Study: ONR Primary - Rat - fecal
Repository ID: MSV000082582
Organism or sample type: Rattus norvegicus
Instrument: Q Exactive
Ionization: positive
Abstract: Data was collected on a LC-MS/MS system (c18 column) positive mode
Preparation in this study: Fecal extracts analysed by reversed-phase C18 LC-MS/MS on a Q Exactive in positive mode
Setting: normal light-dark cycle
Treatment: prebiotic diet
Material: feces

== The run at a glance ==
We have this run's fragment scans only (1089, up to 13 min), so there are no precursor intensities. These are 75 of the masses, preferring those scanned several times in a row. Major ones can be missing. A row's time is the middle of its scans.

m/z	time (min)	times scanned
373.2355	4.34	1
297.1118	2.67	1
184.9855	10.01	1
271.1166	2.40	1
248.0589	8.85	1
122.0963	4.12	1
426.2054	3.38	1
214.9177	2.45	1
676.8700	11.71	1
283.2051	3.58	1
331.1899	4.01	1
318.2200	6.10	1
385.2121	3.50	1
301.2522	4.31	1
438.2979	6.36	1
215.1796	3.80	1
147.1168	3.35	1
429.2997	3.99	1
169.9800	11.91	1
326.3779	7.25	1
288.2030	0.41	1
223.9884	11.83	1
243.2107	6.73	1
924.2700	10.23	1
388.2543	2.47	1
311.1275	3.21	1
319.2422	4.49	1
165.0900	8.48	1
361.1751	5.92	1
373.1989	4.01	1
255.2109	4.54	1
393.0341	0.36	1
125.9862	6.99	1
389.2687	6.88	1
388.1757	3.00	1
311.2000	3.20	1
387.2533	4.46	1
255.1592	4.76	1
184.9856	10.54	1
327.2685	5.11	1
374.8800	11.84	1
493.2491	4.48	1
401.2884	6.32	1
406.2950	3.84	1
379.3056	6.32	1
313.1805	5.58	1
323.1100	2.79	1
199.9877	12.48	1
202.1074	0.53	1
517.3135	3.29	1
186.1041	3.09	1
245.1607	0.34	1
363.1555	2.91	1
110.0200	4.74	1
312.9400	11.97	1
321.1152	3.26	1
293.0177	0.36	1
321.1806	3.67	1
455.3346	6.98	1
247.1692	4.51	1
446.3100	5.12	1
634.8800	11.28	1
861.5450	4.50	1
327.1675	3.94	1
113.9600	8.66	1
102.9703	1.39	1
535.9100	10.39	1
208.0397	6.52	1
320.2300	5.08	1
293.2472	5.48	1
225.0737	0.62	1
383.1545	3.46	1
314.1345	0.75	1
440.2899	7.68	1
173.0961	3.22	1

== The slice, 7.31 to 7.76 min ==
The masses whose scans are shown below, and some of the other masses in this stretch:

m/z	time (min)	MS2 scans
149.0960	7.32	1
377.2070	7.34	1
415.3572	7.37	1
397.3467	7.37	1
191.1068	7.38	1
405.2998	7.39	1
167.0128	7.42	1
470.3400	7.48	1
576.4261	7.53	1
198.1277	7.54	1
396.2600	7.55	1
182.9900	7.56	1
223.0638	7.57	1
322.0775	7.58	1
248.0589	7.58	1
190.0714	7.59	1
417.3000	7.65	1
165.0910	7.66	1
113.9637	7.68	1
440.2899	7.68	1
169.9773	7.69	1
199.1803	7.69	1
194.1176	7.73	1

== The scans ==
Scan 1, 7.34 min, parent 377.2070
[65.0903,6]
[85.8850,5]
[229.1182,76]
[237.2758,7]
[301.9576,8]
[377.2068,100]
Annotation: Best ion formula, uncertain: C20H29N2O5+. (p = 0.57).
Peak formulas, by exact mass: 229.1182: C10H17N2O4+; 377.2068: C20H29N2O5+ (precursor)

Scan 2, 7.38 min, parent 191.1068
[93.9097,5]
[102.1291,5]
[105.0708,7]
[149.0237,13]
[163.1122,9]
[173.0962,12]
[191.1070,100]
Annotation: Best ion formula, uncertain: C12H15O2+. (p = 0.90).
Peak formulas, by exact mass: 105.0708: C8H9+; 163.1122: C11H15O+; 173.0962: C12H13O+; 191.1070: C12H15O2+ (precursor)
Chance of each structure for C12H14O2 [M+H]+: 17% 6,7-dimethyl-4a,5,8,8a-tetrahydronaphthalene-1,4-dione, CC1=C(C)CC2C(=O)C=CC(=O)C2C1; 10% 2,8a-dimethyl-5,8-dihydro-4aH-naphthalene-1,4-dione, CC1=CC(=O)C2CC=CCC2(C)C1=O; 9% CC1=CC2CC(=O)C3=C(C)CCC13O2; 64% other

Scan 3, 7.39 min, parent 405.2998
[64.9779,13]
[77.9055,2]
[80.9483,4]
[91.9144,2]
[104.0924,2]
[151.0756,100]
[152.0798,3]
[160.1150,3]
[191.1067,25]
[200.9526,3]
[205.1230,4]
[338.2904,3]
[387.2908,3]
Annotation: [M+H]+ of C25H40O4; probably 11'-Carboxy-gamma-chromanol, Cc1c(O)cc2c(c1C)OC(C)(CCCC(C)CCCC(C)CCC(=O)O)CC2 or a near isomer. (p = 0.70). Class: Prenol lipids.
Peak formulas, by exact mass: 151.0756: C9H11O2+; 191.1067: C12H15O2+; 205.1230: C13H17O2+

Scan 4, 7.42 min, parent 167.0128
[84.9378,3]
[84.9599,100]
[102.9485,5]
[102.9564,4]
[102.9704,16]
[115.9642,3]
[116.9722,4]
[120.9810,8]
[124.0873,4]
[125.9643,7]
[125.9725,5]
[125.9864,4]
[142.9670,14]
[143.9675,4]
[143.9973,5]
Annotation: Reads as inorganic or metal-containing ion. (p = 0.80)

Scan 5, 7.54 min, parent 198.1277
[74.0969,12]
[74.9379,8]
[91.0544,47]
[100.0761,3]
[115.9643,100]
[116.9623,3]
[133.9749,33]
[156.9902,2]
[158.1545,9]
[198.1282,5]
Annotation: Ion formula C14H16N+; adduct and structure open. Some main peaks are unassigned, so the spectrum may be mixed.

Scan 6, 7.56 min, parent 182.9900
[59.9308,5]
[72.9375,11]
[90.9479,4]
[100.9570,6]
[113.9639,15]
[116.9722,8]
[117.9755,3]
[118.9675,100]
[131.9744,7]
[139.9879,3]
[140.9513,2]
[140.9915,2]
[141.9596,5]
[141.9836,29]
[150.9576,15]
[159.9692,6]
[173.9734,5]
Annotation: Reads as inorganic or metal-containing ion. (p = 0.80)

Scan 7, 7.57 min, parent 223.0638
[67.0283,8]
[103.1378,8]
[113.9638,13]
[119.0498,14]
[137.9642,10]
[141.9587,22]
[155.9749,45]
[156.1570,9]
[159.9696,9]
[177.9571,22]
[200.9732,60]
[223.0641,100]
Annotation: Reads as inorganic or metal-containing ion. (p = 0.80)

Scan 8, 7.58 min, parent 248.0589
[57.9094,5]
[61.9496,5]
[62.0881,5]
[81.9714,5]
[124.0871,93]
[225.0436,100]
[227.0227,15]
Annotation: Reads as siloxane background ion. (p = 0.95)

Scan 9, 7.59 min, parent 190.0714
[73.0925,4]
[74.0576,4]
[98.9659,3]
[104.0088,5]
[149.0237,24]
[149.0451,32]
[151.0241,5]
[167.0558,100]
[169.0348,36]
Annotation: Reads as siloxane background ion. (p = 0.95)

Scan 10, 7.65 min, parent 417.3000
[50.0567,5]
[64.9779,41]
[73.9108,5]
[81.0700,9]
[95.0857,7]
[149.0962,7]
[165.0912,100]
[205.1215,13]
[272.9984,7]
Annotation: Likely formula C26H40O4 ([M+H]+, ion C26H41O4+). (p = 0.85). Class: Prenol lipids.
Peak formulas, by exact mass: 81.0700: C6H9+; 95.0857: C7H11+; 149.0962: C10H13O+; 165.0912: C10H13O2+
Chance of each structure for C26H40O4 [M+H]+: 7% Cc1c(C)c2c(c(C)c1OCC(=O)O)CCC(C)(C=CCC(C)CCCC(C)C)O2; 5% CC(=CCCCCC(C)C(=O)O)CCCC1(C)CCc2c(C)c(O)c(C)c(C)c2O1; 4% CCCCCCCC=CC1(C)CCc2c(C)c(OCCCC(=O)O)c(C)c(C)c2O1; 3% CC(=CCCC(C)CCCC1(C)CCc2c(C)c(O)c(C)c(C)c2O1)CCC(=O)O (in silico); 81% other

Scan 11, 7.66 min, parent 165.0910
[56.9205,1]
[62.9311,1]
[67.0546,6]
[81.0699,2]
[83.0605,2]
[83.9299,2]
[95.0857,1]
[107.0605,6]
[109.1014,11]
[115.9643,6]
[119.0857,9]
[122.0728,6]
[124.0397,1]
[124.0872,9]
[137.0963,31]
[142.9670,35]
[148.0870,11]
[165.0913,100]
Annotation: Ion formula C10H13O2+; adduct and structure open. Possibly formed in the source.

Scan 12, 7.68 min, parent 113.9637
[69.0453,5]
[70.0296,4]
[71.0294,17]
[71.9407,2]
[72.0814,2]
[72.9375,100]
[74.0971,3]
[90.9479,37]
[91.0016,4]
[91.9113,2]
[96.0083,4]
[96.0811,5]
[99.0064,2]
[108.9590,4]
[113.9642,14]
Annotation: Reads as iron adduct ion (FeC2H4NO+). (p = 0.97)

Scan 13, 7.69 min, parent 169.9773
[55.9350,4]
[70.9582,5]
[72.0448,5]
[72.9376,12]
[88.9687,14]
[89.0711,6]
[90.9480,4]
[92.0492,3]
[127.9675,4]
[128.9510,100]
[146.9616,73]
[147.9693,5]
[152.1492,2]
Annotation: Reads as inorganic or metal-containing ion. (p = 0.80)

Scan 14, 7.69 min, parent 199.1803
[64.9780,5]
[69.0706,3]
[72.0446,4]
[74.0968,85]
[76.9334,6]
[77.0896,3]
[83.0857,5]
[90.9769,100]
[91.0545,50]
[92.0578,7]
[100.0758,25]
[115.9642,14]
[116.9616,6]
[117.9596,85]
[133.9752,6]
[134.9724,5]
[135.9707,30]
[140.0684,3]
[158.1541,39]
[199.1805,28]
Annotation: Best ion formula, uncertain: C11H23N2O+. Some main peaks are unassigned, so the spectrum may be mixed.

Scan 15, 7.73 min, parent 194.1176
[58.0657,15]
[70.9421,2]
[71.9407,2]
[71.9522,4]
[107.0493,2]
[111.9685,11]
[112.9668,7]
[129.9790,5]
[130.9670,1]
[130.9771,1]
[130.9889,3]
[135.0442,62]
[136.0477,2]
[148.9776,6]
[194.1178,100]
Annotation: Likely formula C11H16NO2 ([M]+, ion C11H16NO2+). (p = 0.75).
Peak formulas, by exact mass: 58.0657: C3H8N+; 135.0442: C8H7O2+; 194.1178: C11H16NO2+ (precursor)
Chance of each structure for C11H16NO2 [M]+: 53% (4-carboxyphenyl)methyl-trimethylazanium, C[N+](C)(C)Cc1ccc(C(=O)O)cc1; 47% other

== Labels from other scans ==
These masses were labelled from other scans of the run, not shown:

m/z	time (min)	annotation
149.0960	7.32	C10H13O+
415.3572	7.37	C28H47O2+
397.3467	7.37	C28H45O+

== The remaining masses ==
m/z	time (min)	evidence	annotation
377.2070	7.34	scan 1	tentatively C20H29N2O5+
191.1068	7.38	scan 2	tentatively C12H15O2+
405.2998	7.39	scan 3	likely 11'-Carboxy-gamma-chromanol or an isomer, C25H40O4 [M+H]+
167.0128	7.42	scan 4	probably an inorganic or metal-containing ion
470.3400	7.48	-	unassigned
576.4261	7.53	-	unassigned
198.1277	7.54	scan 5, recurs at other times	probably C14H16N+ (the spectrum may be mixed) (perhaps background, or a peak's tail)
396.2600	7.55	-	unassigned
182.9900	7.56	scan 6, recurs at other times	probably an inorganic or metal-containing ion (perhaps background, or a peak's tail)
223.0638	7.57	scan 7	probably an inorganic or metal-containing ion
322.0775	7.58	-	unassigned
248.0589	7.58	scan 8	probably a siloxane background ion
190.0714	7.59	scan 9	probably a siloxane background ion
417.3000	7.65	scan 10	probably C26H40O4 [M+H]+
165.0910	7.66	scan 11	probably C10H13O2+
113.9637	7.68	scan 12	probably an iron adduct ion
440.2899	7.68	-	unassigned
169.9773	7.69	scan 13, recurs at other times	probably an inorganic or metal-containing ion (perhaps background, or a peak's tail)
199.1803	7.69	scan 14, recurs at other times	tentatively C11H23N2O+ (the spectrum may be mixed) (perhaps background, or a peak's tail)
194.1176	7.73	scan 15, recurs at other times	probably C11H16NO2 [M]+ (perhaps background, or a peak's tail)